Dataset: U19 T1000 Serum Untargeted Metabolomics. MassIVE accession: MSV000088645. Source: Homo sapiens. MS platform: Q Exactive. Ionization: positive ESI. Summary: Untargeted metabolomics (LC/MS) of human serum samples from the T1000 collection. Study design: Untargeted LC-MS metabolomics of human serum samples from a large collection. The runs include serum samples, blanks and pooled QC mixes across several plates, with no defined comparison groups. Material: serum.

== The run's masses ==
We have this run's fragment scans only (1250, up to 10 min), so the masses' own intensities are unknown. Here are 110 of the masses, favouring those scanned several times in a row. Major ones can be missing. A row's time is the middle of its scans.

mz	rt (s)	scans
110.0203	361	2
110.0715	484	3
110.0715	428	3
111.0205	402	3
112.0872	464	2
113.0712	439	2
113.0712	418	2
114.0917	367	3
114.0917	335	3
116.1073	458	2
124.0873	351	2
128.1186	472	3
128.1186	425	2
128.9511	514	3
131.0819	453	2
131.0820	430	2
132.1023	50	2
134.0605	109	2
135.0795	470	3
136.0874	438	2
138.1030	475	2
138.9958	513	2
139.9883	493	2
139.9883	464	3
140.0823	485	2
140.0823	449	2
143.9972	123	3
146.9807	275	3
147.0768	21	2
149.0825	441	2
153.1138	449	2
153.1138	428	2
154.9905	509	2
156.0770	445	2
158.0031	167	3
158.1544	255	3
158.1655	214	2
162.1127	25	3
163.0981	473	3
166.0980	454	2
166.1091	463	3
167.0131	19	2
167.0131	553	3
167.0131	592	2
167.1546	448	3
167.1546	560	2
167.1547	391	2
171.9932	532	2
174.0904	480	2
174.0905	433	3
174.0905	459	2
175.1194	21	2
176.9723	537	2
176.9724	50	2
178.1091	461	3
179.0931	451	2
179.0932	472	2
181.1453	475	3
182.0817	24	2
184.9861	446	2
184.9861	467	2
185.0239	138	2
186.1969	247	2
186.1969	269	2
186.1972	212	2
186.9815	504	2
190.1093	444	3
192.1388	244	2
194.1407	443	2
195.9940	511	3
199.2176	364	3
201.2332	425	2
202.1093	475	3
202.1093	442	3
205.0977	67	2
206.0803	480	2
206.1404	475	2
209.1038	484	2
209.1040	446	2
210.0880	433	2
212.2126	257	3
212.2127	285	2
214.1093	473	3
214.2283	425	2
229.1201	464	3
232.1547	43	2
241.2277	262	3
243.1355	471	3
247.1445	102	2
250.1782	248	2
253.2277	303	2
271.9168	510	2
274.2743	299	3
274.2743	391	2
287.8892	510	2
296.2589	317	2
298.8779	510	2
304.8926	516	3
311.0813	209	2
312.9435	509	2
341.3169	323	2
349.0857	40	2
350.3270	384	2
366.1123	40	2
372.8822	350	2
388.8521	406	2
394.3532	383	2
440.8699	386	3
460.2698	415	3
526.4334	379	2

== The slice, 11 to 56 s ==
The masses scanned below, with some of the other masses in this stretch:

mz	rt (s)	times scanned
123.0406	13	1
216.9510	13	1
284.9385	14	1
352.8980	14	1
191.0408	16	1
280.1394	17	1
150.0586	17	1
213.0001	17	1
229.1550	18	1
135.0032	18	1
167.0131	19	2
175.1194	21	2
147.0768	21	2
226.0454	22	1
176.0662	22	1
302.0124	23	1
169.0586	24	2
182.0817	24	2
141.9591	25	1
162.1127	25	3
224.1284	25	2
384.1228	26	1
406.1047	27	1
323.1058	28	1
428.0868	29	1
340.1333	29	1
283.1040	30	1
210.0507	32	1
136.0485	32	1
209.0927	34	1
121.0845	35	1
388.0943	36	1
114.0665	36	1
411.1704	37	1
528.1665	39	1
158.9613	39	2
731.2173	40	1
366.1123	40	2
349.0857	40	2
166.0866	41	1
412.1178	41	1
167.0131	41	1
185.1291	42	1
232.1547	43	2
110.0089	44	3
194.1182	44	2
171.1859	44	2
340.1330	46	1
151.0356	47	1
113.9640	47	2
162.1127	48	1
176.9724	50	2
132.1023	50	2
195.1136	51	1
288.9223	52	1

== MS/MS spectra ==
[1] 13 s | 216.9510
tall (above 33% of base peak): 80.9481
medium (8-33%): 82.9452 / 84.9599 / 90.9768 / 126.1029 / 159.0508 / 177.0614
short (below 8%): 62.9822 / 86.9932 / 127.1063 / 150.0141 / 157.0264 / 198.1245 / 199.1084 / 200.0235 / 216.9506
Reads as inorganic or metal-containing ion. This scan alone may not settle the call.

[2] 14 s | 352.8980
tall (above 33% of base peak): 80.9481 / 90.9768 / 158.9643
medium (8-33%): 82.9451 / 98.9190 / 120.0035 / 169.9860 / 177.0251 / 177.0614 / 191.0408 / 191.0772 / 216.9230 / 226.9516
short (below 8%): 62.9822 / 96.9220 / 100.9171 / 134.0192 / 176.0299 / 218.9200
Reads as inorganic or metal-containing ion.

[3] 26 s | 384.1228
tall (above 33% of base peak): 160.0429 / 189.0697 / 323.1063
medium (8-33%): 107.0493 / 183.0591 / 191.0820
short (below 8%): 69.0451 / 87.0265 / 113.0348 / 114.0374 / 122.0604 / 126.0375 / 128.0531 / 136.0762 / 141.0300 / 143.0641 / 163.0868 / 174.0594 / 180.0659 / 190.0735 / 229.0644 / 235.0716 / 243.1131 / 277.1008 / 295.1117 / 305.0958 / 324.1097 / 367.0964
Tentatively amoxicilloic acid, CC1(C)SC(C(NC(=O)C(N)c2ccc(O)cc2)C(=O)O)NC1C(=O)O or a related isomer (C16H21N3O6S, [M+H]+).
Annotated peaks:
m/z 69.0451 C3H5N2+
m/z 87.0265 C4H7S+
m/z 107.0493 C7H7O+
m/z 113.0348 C4H5N2O2+
m/z 114.0374 C5H8NS+
m/z 122.0604 C7H8NO+
m/z 126.0375 C6H8NS+
m/z 128.0531 C6H10NS+
m/z 143.0641 C6H11N2S+
m/z 160.0429 C6H10NO2S+
m/z 163.0868 C9H11N2O+
m/z 174.0594 C7H12NO2S+
m/z 180.0659 C9H10NO3+
m/z 183.0591 C8H11N2OS+
m/z 191.0820 C10H11N2O2+
m/z 229.0644 C9H13N2O3S+
m/z 243.1131 C14H15N2O2+
m/z 277.1008 C14H17N2O2S+
m/z 305.0958 C15H17N2O3S+ loss of CH5NO3
m/z 323.1063 C15H19N2O4S+ loss of CH3NO2
m/z 367.0964 C16H19N2O6S+ loss of NH3

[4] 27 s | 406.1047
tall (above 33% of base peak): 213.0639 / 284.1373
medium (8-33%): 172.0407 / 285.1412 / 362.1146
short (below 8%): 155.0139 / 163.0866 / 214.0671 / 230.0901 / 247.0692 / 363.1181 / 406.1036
Appears at about the same time as scan 3, and the two masses fit one molecule, C16H21N3O6S, as [M+H]+ there and [M+Na]+ here. That would make the ion C16H21N3NaO6S+.
Annotated peaks:
m/z 213.0639 C10H10N2NaO2+
m/z 284.1373 C14H19N3NaO2+
m/z 362.1146 C15H21N3NaO4S+ loss of CO2
m/z 406.1036 precursor
Candidates for C16H21N3O6S [M+Na]+, with the chance of each:
0.45 amoxicilloic acid, CC1(C)SC(C(NC(=O)C(N)c2ccc(O)cc2)C(=O)O)NC1C(=O)O
0.55 something else

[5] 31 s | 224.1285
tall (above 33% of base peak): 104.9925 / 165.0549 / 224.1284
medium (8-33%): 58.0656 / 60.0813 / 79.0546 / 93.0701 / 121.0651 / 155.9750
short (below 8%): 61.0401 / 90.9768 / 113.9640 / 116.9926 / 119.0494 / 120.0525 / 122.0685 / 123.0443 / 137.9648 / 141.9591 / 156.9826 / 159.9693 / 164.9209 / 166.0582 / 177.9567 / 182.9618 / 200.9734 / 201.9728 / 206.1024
Ion formula probably C12H18NO3+.
Annotated peaks:
m/z 58.0656 C3H8N+
m/z 60.0813 C3H10N+
m/z 79.0546 C6H7+
m/z 93.0701 C7H9+
m/z 119.0494 C8H7O+
m/z 121.0651 C8H9O+
m/z 123.0443 C7H7O2+
m/z 165.0549 C9H9O3+ loss of C3H9N
m/z 224.1284 precursor

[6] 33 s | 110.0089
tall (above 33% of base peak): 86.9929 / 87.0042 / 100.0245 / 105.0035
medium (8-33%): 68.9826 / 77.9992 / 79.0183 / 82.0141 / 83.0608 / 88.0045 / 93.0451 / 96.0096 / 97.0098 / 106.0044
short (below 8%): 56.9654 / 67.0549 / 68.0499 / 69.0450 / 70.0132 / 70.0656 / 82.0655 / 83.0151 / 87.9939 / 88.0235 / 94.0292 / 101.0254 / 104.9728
Reads as magnesium adduct ion (MgC3H4NO2+).

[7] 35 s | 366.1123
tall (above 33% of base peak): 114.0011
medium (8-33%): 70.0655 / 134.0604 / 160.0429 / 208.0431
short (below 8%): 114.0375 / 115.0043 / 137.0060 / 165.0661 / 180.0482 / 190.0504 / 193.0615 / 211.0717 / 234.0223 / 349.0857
[M+H]+, C16H19N3O5S, CC1(C)SC2C(NC(=O)C(N)c3ccc(O)cc3)C(=O)N2C1C(=O)O, Amoxicillin [level 2]. Class: Organoheterocyclic compounds / Lactams.
Annotated peaks:
m/z 70.0655 C4H8N+
m/z 114.0011 C4H4NOS+
m/z 134.0604 C8H8NO+
m/z 137.0060 C7H5OS+
m/z 160.0429 C6H10NO2S+
m/z 165.0661 C8H9N2O2+ (*NC(=O)C(N)c1ccc(O)cc1)
m/z 180.0482 C9H10NOS+
m/z 190.0504 C10H8NO3+
m/z 193.0615 C9H9N2O3+
m/z 208.0431 C10H10NO2S+
m/z 211.0717 C9H11N2O4+
m/z 234.0223 C11H8NO3S+
m/z 349.0857 C16H17N2O5S+ loss of NH3

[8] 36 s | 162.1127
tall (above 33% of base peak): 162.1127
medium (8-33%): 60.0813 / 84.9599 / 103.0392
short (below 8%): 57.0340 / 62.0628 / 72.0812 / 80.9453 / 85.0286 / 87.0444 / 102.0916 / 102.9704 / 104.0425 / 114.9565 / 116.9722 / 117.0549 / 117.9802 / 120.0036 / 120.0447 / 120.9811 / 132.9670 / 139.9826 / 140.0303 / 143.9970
The ion is C7H16NO3+.
Annotated peaks:
m/z 60.0813 C3H10N+
m/z 85.0286 C4H5O2+
m/z 87.0444 C4H7O2+ loss of C3H9NO
m/z 102.0916 C5H12NO+ loss of C2H4O2
m/z 103.0392 C4H7O3+ loss of C3H9N
m/z 117.0549 C5H9O3+ loss of C2H7N
m/z 162.1127 precursor

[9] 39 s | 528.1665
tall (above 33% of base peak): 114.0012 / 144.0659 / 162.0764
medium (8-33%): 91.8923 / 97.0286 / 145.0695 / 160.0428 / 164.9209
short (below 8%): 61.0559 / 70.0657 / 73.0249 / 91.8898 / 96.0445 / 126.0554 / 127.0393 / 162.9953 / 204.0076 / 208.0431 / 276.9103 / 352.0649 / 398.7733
Low-mass fragments fit 162.0764 C6H12NO4+, 144.0659 C6H10NO3+, 127.0393 C6H7O3+, 126.0554 C6H8NO2+, 97.0286 C5H5O2+, 96.0445 C5H6NO+, 70.0657 C4H8N+. No confident formula. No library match.

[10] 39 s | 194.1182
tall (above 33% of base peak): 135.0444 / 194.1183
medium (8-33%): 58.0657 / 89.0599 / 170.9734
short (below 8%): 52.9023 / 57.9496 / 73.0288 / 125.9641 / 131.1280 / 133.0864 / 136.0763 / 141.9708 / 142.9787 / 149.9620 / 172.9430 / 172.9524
Ion formula probably C11H16NO2+.
Annotated peaks:
m/z 58.0657 C3H8N+
m/z 73.0288 C3H5O2+
m/z 135.0444 C8H7O2+ loss of C3H9N
m/z 136.0763 C8H10NO+ loss of C3H6O
m/z 194.1183 precursor
Candidates for C11H16NO2 [M]+, with the chance of each:
0.39 (3-carboxyphenyl)methyl-trimethylazanium, C[N+](C)(C)Cc1cccc(C(=O)O)c1
0.05 (4-carboxyphenyl)methyl-trimethylazanium, C[N+](C)(C)Cc1ccc(C(=O)O)cc1
0.56 something else

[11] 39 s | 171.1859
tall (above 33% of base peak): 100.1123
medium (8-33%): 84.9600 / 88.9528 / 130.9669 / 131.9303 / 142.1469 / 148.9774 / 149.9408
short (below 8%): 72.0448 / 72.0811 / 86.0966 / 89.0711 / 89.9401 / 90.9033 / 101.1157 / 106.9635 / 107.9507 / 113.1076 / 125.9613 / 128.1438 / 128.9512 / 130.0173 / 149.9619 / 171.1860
Ion C10H23N2+, likely [M+H]+ of C10H22N2; structure open.
Annotated peaks:
m/z 72.0811 C4H10N+ loss of C6H13N
m/z 100.1123 C6H14N+ loss of C4H9N
m/z 113.1076 C6H13N2+ loss of C4H10
m/z 128.1438 C8H18N+ loss of C2H5N
m/z 171.1860 precursor

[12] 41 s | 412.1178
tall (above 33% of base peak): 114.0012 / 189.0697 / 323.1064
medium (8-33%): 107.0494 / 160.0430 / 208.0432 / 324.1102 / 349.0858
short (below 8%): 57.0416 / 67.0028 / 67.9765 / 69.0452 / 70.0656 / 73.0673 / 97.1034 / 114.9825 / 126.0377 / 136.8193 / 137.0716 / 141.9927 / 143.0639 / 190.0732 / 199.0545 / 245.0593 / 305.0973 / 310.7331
Low-mass fragments fit 107.0494 C7H7O+, 69.0452 C3H5N2+. No confident formula. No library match.

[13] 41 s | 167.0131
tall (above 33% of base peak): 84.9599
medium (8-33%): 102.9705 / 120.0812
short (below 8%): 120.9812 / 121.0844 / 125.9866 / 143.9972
Reads as calcium adduct ion (CaC5H7N2O2+).

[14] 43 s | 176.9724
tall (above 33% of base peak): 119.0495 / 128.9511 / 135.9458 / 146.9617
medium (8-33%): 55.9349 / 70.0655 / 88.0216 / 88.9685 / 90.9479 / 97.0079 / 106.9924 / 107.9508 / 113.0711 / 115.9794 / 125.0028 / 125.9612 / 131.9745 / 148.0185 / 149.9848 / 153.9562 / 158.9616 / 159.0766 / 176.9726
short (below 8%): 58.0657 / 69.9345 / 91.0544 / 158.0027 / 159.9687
Reads as inorganic or metal-containing ion.

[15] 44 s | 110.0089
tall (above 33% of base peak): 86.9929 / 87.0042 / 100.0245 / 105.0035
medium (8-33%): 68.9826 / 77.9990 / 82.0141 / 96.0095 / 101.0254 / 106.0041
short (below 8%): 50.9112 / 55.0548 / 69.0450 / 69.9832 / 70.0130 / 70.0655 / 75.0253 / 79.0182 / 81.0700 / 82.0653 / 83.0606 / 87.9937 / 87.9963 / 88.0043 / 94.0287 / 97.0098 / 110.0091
Reads as magnesium adduct ion (MgC3H4NO2+).

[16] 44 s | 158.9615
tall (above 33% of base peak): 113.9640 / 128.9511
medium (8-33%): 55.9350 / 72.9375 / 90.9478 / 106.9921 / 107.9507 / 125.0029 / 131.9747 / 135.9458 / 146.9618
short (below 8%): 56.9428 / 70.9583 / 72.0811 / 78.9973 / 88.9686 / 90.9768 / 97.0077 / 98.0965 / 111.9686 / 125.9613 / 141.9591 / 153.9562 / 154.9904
Reads as salt cluster ion.

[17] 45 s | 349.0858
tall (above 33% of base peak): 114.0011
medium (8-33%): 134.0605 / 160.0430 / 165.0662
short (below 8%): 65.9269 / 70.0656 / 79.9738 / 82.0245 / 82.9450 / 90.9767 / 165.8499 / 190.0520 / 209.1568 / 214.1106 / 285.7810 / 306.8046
Appears at about the same time as scan 7, and the two masses fit one molecule, C16H19N3O5S, as [M+H]+ there and [M+H-NH3]+ here. So this ion is probably C16H17N2O5S+.
Annotated peaks:
m/z 70.0656 C4H8N+
m/z 114.0011 C4H4NOS+
m/z 134.0605 C8H8NO+
m/z 160.0430 C6H10NO2S+
m/z 165.0662 C8H9N2O2+

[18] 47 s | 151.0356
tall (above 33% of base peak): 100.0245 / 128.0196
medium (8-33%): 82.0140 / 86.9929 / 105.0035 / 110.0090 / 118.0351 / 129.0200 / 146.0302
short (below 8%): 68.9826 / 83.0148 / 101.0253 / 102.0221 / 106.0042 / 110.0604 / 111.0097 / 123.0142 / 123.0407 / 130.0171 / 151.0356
Reads as magnesium adduct ion (MgC5H7N2O2+).

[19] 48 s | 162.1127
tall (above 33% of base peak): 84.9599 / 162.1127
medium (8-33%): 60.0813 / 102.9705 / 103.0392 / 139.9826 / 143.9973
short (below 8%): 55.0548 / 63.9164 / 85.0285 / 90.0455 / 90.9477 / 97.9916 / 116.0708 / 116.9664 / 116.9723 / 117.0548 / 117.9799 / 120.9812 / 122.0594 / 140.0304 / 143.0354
The ion is C7H16NO3+.

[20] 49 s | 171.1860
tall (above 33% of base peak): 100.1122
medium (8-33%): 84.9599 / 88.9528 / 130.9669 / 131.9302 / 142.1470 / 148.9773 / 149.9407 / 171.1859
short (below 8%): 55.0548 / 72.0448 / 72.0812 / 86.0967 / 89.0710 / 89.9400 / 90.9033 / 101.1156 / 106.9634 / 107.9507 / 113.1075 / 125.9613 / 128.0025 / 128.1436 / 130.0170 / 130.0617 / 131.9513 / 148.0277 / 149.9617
Ion formula probably C10H23N2+.
Annotated peaks:
m/z 72.0812 C4H10N+ loss of C6H13N
m/z 86.0967 C5H12N+ loss of C5H11N
m/z 100.1122 C6H14N+ loss of C4H9N
m/z 113.1075 C6H13N2+ loss of C4H10
m/z 128.1436 C8H18N+ loss of C2H5N
m/z 171.1859 precursor

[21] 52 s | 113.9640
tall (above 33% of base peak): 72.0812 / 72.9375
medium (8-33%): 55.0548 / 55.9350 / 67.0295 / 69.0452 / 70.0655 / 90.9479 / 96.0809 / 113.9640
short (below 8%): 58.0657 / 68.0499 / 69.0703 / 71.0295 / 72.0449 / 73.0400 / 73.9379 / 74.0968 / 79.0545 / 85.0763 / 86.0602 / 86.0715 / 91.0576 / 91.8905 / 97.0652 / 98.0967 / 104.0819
Reads as iron adduct ion (FeC2H4NO+). This scan alone may not settle the call.

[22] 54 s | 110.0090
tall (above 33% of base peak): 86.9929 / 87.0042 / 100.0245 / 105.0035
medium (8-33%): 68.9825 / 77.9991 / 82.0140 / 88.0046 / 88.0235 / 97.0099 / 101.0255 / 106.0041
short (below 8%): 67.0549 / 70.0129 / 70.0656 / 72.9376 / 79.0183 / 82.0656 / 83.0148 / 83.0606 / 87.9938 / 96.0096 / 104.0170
Reads as magnesium adduct ion (MgC3H4NO2+).

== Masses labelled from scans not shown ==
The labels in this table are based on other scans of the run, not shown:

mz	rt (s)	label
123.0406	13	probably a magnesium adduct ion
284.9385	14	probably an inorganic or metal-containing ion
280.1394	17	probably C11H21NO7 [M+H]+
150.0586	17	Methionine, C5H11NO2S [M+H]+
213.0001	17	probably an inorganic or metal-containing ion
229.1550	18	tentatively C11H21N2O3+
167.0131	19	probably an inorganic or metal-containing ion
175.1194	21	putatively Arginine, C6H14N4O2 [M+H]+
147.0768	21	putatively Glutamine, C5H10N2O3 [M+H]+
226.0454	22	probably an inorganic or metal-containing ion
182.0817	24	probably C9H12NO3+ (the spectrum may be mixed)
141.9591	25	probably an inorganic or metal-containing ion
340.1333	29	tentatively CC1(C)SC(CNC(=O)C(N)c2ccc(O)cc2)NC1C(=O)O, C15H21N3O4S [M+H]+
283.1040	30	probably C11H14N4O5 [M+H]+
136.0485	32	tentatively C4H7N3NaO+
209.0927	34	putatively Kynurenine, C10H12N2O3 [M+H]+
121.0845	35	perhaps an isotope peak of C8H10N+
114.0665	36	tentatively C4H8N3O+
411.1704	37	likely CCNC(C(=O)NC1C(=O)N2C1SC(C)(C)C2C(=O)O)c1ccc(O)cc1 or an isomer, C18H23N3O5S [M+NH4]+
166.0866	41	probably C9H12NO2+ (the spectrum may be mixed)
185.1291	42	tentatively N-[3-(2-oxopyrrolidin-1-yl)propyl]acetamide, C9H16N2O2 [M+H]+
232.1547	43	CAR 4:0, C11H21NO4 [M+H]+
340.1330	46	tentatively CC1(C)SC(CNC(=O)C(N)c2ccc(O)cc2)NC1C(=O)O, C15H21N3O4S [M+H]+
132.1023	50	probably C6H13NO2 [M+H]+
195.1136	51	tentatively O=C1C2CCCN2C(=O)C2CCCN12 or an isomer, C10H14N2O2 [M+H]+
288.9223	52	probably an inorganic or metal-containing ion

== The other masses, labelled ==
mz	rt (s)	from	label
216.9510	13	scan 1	probably an inorganic or metal-containing ion
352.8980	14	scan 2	probably an inorganic or metal-containing ion
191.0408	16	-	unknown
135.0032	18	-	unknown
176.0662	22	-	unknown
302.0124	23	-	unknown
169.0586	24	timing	probably [M+Na]+ of the molecule that gives 147.0768 (putatively Glutamine)
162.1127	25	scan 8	C7H16NO3+
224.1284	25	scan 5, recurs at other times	tentatively C12H18NO3+ (perhaps background, or a peak's tail)
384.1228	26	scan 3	tentatively amoxicilloic acid or an isomer, C16H21N3O6S [M+H]+
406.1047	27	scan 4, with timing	probably [M+Na]+ of the molecule that gives 384.1228 (tentatively amoxicilloic acid or an isomer)
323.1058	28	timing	probably [M+H-NH3]+ of the molecule that gives 340.1333 (tentatively CC1(C)SC(CNC(=O)C(N)c2ccc(O)cc2)NC1C(=O)O)
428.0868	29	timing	probably [M+2Na-H]+ of the molecule that gives 384.1228 (tentatively amoxicilloic acid or an isomer)
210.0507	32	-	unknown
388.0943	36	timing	probably [M+Na]+ of the molecule that gives 366.1123 (putatively Amoxicillin)
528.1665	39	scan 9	unknown
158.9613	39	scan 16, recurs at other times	probably a salt cluster ion (perhaps background, or a peak's tail)
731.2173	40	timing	probably [2M+H]+ of the molecule that gives 366.1123 (putatively Amoxicillin)
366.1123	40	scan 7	putatively Amoxicillin, C16H19N3O5S [M+H]+
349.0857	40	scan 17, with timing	probably [M+H-NH3]+ of the molecule that gives 366.1123 (putatively Amoxicillin)
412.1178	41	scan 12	unknown
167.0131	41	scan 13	probably a calcium adduct ion
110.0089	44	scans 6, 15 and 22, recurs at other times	probably a magnesium adduct ion (perhaps background, or a peak's tail)
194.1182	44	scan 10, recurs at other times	tentatively C11H16NO2+ (perhaps background, or a peak's tail)
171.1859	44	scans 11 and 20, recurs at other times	probably C10H22N2 [M+H]+ (perhaps background, or a peak's tail)
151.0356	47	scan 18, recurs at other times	probably a magnesium adduct ion (perhaps background, or a peak's tail)
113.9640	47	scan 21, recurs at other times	probably an iron adduct ion (perhaps background, or a peak's tail)
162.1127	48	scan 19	probably C7H16NO3+
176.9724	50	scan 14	probably an inorganic or metal-containing ion

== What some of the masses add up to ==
- At 21 s, 2 masses probably come from one molecule, putatively Glutamine (C5H10N2O3): 147.0768 [M+H]+ and 169.0586 [M+Na]+.
- At 26 s, 3 masses probably come from one molecule, tentatively amoxicilloic acid or an isomer (C16H21N3O6S): 384.1228 [M+H]+, 406.1047 [M+Na]+ and 428.0868 [M+2Na-H]+.
- At 29 s, 2 masses probably come from one molecule, tentatively CC1(C)SC(CNC(=O)C(N)c2ccc(O)cc2)NC1C(=O)O (C15H21N3O4S): 340.1333 [M+H]+ and 323.1058 [M+H-NH3]+.
- At 40 s, 4 masses probably come from one molecule, putatively Amoxicillin (C16H19N3O5S): 366.1123 [M+H]+, 388.0943 [M+Na]+, 731.2173 [2M+H]+ and 349.0857 [M+H-NH3]+.